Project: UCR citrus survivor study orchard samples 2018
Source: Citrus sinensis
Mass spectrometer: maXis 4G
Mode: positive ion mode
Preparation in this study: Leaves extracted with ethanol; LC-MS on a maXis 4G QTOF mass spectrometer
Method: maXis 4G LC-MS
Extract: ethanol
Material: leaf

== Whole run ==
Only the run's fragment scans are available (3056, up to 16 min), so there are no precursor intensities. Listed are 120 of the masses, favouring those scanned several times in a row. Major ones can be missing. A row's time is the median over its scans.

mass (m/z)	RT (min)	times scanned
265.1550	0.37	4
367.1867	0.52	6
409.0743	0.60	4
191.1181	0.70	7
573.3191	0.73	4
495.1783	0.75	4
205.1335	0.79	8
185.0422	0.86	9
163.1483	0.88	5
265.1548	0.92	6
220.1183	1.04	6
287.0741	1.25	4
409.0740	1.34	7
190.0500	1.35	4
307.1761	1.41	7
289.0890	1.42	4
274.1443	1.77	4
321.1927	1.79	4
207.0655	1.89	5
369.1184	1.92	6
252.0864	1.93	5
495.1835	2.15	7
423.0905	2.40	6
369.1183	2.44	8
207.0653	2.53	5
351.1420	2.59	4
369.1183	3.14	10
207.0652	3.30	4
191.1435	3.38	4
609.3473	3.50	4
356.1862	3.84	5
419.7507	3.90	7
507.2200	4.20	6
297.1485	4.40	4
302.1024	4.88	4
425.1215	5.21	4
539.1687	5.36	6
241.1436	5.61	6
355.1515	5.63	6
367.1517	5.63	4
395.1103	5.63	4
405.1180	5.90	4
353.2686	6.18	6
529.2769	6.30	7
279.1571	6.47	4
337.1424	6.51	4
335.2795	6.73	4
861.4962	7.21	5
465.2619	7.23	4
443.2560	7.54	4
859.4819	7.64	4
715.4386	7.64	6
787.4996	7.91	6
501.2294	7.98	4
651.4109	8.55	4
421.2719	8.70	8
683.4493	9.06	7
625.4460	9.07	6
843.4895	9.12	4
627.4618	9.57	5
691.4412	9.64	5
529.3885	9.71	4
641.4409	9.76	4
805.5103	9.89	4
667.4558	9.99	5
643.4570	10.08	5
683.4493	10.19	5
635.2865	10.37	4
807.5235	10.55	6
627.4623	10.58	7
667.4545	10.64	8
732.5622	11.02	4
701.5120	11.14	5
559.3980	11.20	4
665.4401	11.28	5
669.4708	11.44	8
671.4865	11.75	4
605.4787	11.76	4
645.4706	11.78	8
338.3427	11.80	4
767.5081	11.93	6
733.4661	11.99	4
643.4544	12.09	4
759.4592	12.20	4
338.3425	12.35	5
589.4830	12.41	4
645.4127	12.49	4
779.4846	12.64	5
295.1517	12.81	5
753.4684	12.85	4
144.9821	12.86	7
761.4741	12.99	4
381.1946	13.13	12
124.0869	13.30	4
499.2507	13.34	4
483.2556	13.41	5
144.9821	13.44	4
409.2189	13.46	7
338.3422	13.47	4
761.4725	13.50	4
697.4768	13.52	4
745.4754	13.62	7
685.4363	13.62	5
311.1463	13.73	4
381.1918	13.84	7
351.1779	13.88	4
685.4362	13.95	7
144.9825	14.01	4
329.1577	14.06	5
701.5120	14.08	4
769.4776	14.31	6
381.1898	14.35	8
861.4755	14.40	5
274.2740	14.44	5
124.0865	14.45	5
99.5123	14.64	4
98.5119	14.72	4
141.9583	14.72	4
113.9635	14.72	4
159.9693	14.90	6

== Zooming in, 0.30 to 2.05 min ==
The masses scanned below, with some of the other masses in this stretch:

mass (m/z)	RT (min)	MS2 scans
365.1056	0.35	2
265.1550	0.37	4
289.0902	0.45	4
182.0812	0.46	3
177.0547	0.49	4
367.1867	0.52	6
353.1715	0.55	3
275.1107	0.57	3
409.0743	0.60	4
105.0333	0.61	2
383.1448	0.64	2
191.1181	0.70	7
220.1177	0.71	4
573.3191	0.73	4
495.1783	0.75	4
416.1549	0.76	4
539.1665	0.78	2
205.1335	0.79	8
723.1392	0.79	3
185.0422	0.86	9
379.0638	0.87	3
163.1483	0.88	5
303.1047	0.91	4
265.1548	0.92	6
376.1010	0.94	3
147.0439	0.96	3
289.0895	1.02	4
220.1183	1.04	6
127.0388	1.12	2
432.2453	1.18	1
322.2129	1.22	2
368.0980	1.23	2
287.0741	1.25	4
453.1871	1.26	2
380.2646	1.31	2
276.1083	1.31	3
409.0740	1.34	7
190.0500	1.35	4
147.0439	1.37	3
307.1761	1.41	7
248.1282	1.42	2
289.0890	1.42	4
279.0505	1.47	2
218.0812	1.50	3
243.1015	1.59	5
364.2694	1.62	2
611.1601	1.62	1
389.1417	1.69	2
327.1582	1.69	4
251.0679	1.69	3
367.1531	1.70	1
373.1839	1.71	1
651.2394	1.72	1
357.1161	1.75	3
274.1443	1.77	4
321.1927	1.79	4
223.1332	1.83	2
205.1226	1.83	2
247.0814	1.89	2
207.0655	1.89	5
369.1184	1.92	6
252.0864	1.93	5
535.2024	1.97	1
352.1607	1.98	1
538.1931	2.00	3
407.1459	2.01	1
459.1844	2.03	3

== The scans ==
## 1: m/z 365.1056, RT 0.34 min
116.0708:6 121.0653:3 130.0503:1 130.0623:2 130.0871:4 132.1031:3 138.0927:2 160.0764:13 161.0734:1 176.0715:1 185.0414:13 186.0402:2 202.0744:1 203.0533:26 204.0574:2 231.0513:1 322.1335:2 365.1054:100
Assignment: Ion formula C12H22NaO11+; adduct and structure open. Confidence 0.97.
Fragment ions: 121.0653 = C8H9O+ | 185.0414 = C6H10NaO5+ | 203.0533 = C6H12NaO6+ | 365.1054 = C12H22NaO11+ precursor

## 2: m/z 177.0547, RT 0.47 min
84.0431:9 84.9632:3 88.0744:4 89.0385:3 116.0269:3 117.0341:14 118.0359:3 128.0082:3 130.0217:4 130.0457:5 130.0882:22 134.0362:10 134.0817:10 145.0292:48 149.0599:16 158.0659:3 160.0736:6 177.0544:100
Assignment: C10H9O3+; most likely C10H8O3 as [M+H]+. No structure assigned. Confidence 0.92.
Fragment ions: 89.0385 = C7H5+ (loss of C3H4O3) | 117.0341 = C8H5O+ (loss of C2H4O2) | 134.0362 = C8H6O2+• | 145.0292 = C9H5O2+ (loss of CH4O) | 149.0599 = C9H9O2+ (loss of CO) | 177.0544 = C10H9O3+ precursor

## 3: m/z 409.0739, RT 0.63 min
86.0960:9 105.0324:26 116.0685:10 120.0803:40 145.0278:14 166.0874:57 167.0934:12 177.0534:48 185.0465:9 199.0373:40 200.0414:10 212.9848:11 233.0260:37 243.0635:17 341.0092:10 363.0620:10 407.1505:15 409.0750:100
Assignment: Fragments with one fitting formula: 120.0803 C8H10N+, 86.0960 C5H12N+. Often a marker: 120.0803 (phenylalanine immonium), 86.0960 (leucine or isoleucine immonium); isomers are possible.

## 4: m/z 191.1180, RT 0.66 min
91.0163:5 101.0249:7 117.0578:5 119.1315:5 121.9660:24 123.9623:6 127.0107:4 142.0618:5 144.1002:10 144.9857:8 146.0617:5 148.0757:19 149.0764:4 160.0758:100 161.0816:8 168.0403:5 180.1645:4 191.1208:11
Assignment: C11H15N2O+; most likely C11H14N2O as [M+H]+. No structure assigned. Confidence 0.97. Likely class: Indoles and derivatives.
Structure candidates for C11H14N2O [M+H]+, most likely first: N-Methylserotonin, CNCCc1c[nH]c2ccc(O)cc12: 0.33 | Norpsilocin, CNCCc1c[nH]c2cccc(O)c12: 0.21 | none of these: 0.46
Fragment ions: 148.0757 = C9H10NO+ (loss of C2H5N) | 160.0758 = C10H10NO+ (loss of CH5N)

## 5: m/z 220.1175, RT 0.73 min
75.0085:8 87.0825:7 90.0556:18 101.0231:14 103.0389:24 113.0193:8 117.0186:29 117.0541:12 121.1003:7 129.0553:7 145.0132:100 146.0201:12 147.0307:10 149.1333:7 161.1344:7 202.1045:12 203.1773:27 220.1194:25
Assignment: C9H18NO5+; most likely C9H17NO5 as [M+H]+. No structure assigned.

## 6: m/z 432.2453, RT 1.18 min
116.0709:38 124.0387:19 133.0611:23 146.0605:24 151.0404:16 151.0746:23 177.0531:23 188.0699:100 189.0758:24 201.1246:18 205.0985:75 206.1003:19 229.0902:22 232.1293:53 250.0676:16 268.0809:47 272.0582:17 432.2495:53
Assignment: Fragments with one fitting formula: 116.0709 C5H10NO2+.

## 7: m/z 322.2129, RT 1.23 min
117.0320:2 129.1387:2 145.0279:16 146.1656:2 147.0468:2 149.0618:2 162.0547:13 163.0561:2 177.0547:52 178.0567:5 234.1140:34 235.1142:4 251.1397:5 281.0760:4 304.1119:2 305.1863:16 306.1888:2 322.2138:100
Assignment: C17H28N3O3+; most likely C17H27N3O3 as [M+H]+. No structure assigned. Confidence 0.96. Likely class: Phenols.
Structure candidates for C17H27N3O3 [M+H]+, most likely first: COc1cc(C=CC(=O)NCCCNCCCCN)ccc1O (in silico): 0.18 | COc1cc(C=CC(=O)NCCCCNCCCN)ccc1O: 0.15 | none of these: 0.67
Fragment ions: 145.0279 = C9H5O2+ | 162.0547 = C9H8NO2+ | 177.0547 = C10H9O3+ | 251.1397 = C13H19N2O3+ (loss of C4H9N) | 305.1863 = C17H25N2O3+ (loss of NH3) | 322.2138 = C17H28N3O3+ precursor

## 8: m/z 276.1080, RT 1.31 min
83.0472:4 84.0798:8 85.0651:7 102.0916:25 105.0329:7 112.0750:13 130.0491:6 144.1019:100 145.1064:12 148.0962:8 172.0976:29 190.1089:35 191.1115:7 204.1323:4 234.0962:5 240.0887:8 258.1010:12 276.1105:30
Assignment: C11H18NO7+; most likely C11H17NO7 as [M+H]+. No structure assigned. Confidence 0.96. Likely class: Carboxylic acids and derivatives.
Fragment ions: 84.0798 = C5H10N+ | 85.0651 = C5H9O+ | 102.0916 = C5H12NO+ | 105.0329 = C7H5O+ | 112.0750 = C6H10NO+ | 130.0491 = C5H8NO3+ | 144.1019 = C7H14NO2+ | 148.0962 = C6H14NO3+ | 172.0976 = C8H14NO3+ | 234.0962 = C9H16NO6+ (loss of C2H2O) | 276.1105 = C11H18NO7+ precursor

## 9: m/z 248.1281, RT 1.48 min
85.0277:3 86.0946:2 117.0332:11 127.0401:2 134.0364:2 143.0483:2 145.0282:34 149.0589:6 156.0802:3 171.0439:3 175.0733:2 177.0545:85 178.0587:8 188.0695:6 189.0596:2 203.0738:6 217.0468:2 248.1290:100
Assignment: Ion formula C14H18NO3+; adduct and structure open. Confidence 1.00. Likely class: Cinnamic acids and derivatives.
Fragment ions: 117.0332 = C8H5O+ | 145.0282 = C9H5O2+ | 149.0589 = C9H9O2+ (loss of C5H9NO) | 177.0545 = C10H9O3+ (loss of C4H9N) | 188.0695 = C11H10NO2+ (loss of C3H8O) | 248.1290 = C14H18NO3+ precursor

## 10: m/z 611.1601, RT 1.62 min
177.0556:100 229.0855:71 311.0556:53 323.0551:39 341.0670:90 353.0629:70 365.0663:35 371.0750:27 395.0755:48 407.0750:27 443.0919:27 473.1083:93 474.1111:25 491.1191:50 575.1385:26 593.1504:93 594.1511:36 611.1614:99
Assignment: Ion formula C27H31O16+; adduct and structure open. Confidence 1.00.
Fragment ions: 177.0556 = C10H9O3+ | 229.0855 = C14H13O3+ | 311.0556 = C17H11O6+ | 323.0551 = C18H11O6+ | 341.0670 = C18H13O7+ | 371.0750 = C19H15O8+ | 473.1083 = C23H21O11+ | 491.1191 = C23H23O12+ | 575.1385 = C27H27O14+ (loss of 2 H2O) | 593.1504 = C27H29O15+ (loss of H2O) | 611.1614 = C27H31O16+ precursor

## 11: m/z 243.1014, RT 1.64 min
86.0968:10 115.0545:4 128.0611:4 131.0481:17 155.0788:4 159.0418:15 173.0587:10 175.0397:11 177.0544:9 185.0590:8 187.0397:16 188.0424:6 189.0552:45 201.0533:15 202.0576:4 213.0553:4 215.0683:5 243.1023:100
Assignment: Mass differences fit C3H6 to 201.0533, C4H8 to 187.0397, C5H8 to 175.0397. Fragments with one fitting formula: 115.0545 C9H7+, 86.0968 C5H12N+. Often a marker: 86.0968 (leucine or isoleucine immonium); isomers are possible.

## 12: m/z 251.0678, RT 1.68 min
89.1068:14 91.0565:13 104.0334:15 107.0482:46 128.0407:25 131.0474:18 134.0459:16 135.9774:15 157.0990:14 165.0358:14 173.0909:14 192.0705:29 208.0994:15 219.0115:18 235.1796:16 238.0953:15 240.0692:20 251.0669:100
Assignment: Best ion formula, uncertain: C14H12NaO3+. A better scan would help confirm this. Much of the strong signal is not assigned to this ion.

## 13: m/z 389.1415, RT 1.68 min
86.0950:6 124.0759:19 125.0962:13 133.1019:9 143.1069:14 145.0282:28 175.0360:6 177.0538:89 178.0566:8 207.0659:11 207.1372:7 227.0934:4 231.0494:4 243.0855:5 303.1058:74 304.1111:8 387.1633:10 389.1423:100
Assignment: C15H26NaO10+; most likely C15H26O10 as [M+Na]+. No structure assigned. A better scan would help confirm this. Confidence 0.73.
Fragment ions: 125.0962 = C8H13O+ | 133.1019 = C10H13+ | 143.1069 = C8H15O2+ | 145.0282 = C9H5O2+ | 177.0538 = C10H9O3+ | 207.0659 = C11H11O4+ | 207.1372 = C13H19O2+ | 231.0494 = C9H11O7+ | 243.0855 = C11H15O6+ | 389.1423 = C15H26NaO10+ precursor

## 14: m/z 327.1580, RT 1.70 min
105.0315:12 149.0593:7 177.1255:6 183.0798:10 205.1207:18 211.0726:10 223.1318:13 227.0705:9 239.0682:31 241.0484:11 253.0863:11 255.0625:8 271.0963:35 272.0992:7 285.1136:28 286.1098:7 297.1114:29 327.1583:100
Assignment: C20H23O4+; most likely C20H22O4 as [M+H]+. No structure assigned.

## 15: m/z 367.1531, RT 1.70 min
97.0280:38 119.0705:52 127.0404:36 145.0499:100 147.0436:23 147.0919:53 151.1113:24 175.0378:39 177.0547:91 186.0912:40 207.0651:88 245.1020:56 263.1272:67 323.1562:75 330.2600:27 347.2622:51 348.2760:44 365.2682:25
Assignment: Fragments with one fitting formula: 147.0919 C9H11N2+, 119.0705 C5H11O3+.

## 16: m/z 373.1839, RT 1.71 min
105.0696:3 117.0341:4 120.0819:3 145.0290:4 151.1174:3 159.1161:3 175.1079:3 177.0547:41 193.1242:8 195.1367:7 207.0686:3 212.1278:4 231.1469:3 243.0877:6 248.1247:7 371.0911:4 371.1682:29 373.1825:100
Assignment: Fragments with one fitting formula: 159.1161 C12H15+, 105.0696 C8H9+.

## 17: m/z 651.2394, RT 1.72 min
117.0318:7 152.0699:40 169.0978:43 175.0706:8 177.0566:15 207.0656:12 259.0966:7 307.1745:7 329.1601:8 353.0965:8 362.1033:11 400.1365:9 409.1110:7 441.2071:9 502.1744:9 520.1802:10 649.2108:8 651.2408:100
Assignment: Tentative formulas, best first: C30H39N2O14+, score 0.18.

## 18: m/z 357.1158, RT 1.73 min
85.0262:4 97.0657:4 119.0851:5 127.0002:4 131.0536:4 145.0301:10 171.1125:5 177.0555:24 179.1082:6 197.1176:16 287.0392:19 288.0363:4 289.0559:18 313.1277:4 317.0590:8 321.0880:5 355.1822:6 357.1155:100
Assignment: Best ion formula, uncertain: C14H22NaO9+. A better scan would help confirm this.

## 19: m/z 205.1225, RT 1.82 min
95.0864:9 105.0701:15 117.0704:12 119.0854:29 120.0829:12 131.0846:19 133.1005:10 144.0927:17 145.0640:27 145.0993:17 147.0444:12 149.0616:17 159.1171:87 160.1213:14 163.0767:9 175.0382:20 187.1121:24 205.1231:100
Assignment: Ion formula C13H17O2+; adduct and structure open. Confidence 1.00.
Fragment ions: 95.0864 = C7H11+ | 105.0701 = C8H9+ | 117.0704 = C9H9+ (loss of C4H8O2) | 119.0854 = C9H11+ (loss of C4H6O2) | 131.0846 = C10H11+ (loss of C3H6O2) | 133.1005 = C10H13+ (loss of C3H4O2) | 144.0927 = C11H12+• | 145.0640 = C10H9O+ (loss of C3H8O) | 147.0444 = C9H7O2+ (loss of C4H10) | 159.1171 = C12H15+ (loss of CH2O2) | 187.1121 = C13H15O+ (loss of H2O) | 205.1231 = C13H17O2+ precursor

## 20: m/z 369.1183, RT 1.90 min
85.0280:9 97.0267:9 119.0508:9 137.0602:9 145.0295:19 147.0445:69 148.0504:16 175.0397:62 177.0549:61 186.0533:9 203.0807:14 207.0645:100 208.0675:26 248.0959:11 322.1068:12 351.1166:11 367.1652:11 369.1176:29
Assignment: Ion formula C17H21O9+; adduct and structure open. Confidence 1.00.
Structure candidates for C17H22O10 [M+H-H2O]+, most likely first: COc1cc(C=CC(=O)OCC(O)C(O)C(O)C(O)C=O)cc(OC)c1O: 0.07 | sinapoyl glucose, COc1cc(C=CC(=O)C(=O)C(O)C(O)C(O)C(O)CO)cc(OC)c1O: 0.03 | none of these: 0.90
Fragment ions: 85.0280 = C4H5O2+ | 137.0602 = C8H9O2+ | 147.0445 = C9H7O2+ | 175.0397 = C10H7O3+ | 177.0549 = C10H9O3+ | 207.0645 = C11H11O4+ | 369.1176 = C17H21O9+ precursor

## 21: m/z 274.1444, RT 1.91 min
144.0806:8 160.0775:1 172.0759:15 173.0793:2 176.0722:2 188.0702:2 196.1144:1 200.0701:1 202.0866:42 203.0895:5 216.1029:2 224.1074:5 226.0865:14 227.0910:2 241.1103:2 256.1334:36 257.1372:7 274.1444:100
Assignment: C16H20NO3+; most likely C16H19NO3 as [M+H]+. No structure assigned. Confidence 0.93. Likely class: Quinolines and derivatives.
Structure candidates, most likely first: COc1c(CC2OC2(C)C)c(=O)n(C)c2ccccc12 as [M+H]+: 0.14 | Edulinine, COc1c(CC(O)C(C)(C)O)c(=O)n(C)c2ccccc12 as [M+H-H2O]+: 0.11 | Orijanone, COc1c(CC(=O)C(C)C)c(=O)n(C)c2ccccc12 as [M+H]+: 0.11 | COc1c2c(nc3c(C)cccc13)OC(C(C)(C)O)C2 as [M+H]+ (in silico): 0.06 | none of these: 0.58
Fragment ions: 144.0806 = C10H10N+ | 172.0759 = C11H10NO+ | 188.0702 = C11H10NO2+ (loss of C5H10O) | 202.0866 = C12H12NO2+ (loss of C4H8O) | 216.1029 = C13H14NO2+ (loss of C3H6O) | 224.1074 = C15H14NO+ | 226.0865 = C14H12NO2+ | 256.1334 = C16H18NO2+ (loss of H2O) | 274.1444 = C16H20NO3+ precursor

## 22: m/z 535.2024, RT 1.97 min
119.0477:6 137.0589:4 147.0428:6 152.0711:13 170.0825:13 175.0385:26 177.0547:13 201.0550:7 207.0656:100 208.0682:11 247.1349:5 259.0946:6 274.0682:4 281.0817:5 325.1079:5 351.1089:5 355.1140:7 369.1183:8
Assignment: C23H35O14+; most likely C23H34O14 as [M+H]+. No structure assigned. Confidence 0.91.
Structure candidates for C23H34O14 [M+H]+, most likely first: COc1cc(C=CC(=O)OCC2OC(OCC(O)C(O)C(O)C(C)O)C(O)C(O)C2O)cc(OC)c1O (in silico): 0.20 | none of these: 0.80
Fragment ions: 137.0589 = C8H9O2+ | 175.0385 = C10H7O3+ | 177.0547 = C10H9O3+ | 201.0550 = C12H9O3+ | 207.0656 = C11H11O4+ | 281.0817 = C17H13O4+ | 369.1183 = C17H21O9+

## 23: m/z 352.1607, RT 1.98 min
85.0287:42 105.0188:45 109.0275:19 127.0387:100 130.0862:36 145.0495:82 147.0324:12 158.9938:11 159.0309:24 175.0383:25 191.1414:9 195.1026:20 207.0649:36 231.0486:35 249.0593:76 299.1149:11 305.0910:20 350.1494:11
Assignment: Ion formula C14H26NO9+; adduct and structure open. Confidence 0.98.
Fragment ions: 85.0287 = C4H5O2+ | 105.0188 = C3H5O4+ | 109.0275 = C6H5O2+ | 127.0387 = C6H7O3+ | 145.0495 = C6H9O4+ | 159.0309 = C9H5NO2+• | 175.0383 = C10H7O3+ | 195.1026 = C11H15O3+ | 207.0649 = C11H11O4+ | 249.0593 = C9H13O8+

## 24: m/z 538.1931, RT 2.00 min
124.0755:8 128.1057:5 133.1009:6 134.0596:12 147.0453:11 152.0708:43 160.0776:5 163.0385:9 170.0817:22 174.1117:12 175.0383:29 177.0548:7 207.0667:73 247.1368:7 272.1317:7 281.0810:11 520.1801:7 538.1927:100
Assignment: C25H32NO12+; most likely C25H31NO12 as [M+H]+. No structure assigned. Confidence 0.93.
Structure candidates for C25H31NO12 [M+H]+, most likely first: COc1cc(C=CC(=O)OCC2OC(OCc3cnc(C)c(O)c3CO)C(O)C(O)C2O)cc(OC)c1O (in silico): 0.15 | none of these: 0.85
Fragment ions: 124.0755 = C7H10NO+ | 133.1009 = C10H13+ | 134.0596 = C8H8NO+ | 152.0708 = C8H10NO2+ | 163.0385 = C9H7O3+ | 170.0817 = C8H12NO3+ | 174.1117 = C8H16NO3+ | 175.0383 = C10H7O3+ | 177.0548 = C10H9O3+ | 207.0667 = C14H9NO+• | 281.0810 = C17H13O4+ | 520.1801 = C25H30NO11+ (loss of H2O) | 538.1927 = C25H32NO12+ precursor

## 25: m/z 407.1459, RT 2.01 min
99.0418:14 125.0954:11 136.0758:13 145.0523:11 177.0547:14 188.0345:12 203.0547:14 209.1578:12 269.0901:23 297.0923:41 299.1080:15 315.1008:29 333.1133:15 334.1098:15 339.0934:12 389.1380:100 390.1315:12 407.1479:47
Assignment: Best ion formula, uncertain: C22H24NaO6+. A better scan would help confirm this. Confidence 0.78.
Fragment ions: 99.0418 = C3H8NaO2+ | 125.0954 = C8H13O+ | 177.0547 = C10H9O3+ | 203.0547 = C8H11O6+ | 297.0923 = C21H13O2+ | 299.1080 = C21H15O2+ | 333.1133 = C21H17O4+ | 389.1380 = C22H22NaO5+ (loss of H2O) | 407.1479 = C22H24NaO6+ precursor

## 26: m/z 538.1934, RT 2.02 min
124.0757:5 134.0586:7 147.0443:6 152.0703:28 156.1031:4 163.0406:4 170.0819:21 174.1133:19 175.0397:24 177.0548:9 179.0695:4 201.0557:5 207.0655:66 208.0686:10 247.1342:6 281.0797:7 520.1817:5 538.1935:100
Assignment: C25H32NO12+; most likely C25H31NO12 as [M+H]+. No structure assigned. Confidence 0.93.
Structure candidates for C25H31NO12 [M+H]+, most likely first: COc1cc(C=CC(=O)OCC2OC(OCc3cnc(C)c(O)c3CO)C(O)C(O)C2O)cc(OC)c1O (in silico): 0.19 | none of these: 0.81
Fragment ions: 124.0757 = C7H10NO+ | 147.0443 = C9H7O2+ | 152.0703 = C8H10NO2+ | 170.0819 = C8H12NO3+ | 174.1133 = C8H16NO3+ | 175.0397 = C10H7O3+ | 177.0548 = C10H9O3+ | 179.0695 = C10H11O3+ | 201.0557 = C12H9O3+ | 207.0655 = C11H11O4+ | 247.1342 = C15H19O3+ | 281.0797 = C17H13O4+ | 520.1817 = C25H30NO11+ (loss of H2O) | 538.1935 = C25H32NO12+ precursor

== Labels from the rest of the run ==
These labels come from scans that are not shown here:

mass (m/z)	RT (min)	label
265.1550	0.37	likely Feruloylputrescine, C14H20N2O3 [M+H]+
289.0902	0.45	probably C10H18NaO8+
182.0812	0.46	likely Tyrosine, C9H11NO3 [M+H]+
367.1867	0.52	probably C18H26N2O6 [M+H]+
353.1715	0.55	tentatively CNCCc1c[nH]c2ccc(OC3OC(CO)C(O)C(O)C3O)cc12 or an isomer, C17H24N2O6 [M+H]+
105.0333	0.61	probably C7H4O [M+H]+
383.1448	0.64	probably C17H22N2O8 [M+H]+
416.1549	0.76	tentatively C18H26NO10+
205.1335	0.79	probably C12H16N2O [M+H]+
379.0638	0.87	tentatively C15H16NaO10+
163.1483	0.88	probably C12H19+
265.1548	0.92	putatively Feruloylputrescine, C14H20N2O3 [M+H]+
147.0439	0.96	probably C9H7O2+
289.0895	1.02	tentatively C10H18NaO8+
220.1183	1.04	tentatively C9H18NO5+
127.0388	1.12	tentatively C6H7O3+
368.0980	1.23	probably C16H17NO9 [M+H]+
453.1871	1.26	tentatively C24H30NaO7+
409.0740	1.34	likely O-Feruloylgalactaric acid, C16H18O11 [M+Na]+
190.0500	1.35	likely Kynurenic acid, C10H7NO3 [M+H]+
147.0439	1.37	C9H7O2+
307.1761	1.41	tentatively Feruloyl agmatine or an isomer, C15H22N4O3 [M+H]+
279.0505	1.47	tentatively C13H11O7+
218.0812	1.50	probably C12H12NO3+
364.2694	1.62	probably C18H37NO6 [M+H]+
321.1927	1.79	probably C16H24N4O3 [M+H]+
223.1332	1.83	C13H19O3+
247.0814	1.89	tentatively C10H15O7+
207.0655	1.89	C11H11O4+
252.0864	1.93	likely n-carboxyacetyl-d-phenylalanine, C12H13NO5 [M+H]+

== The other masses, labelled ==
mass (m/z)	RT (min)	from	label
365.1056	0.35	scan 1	C12H22NaO11+
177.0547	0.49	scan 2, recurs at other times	probably C10H8O3 [M+H]+ (perhaps background, or a peak's tail)
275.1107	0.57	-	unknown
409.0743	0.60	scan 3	unknown
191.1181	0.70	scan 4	probably C11H14N2O [M+H]+
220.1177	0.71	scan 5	probably C9H17NO5 [M+H]+
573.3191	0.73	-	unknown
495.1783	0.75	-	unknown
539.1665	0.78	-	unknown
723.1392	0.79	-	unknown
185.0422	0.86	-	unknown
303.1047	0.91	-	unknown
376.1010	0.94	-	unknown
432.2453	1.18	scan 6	unknown
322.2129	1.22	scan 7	probably C17H27N3O3 [M+H]+
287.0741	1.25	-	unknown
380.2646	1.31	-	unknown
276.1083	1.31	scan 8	probably C11H17NO7 [M+H]+
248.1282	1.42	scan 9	C14H18NO3+
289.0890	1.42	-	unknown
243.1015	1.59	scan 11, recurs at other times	unknown (perhaps background, or a peak's tail)
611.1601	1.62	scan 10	C27H31O16+
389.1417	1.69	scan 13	probably C15H26O10 [M+Na]+
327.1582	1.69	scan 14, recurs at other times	probably C20H22O4 [M+H]+ (perhaps background, or a peak's tail)
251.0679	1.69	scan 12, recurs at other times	tentatively C14H12NaO3+ (the spectrum may be mixed) (perhaps background, or a peak's tail)
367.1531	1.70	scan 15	unknown
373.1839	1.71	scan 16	unknown
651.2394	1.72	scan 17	unknown
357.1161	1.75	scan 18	tentatively C14H22NaO9+
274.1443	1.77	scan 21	probably C16H19NO3 [M+H]+
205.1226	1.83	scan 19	C13H17O2+
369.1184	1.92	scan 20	C17H21O9+
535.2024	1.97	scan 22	probably C23H34O14 [M+H]+
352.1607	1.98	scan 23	C14H26NO9+
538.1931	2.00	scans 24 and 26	probably C25H31NO12 [M+H]+
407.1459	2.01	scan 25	tentatively C22H24NaO6+
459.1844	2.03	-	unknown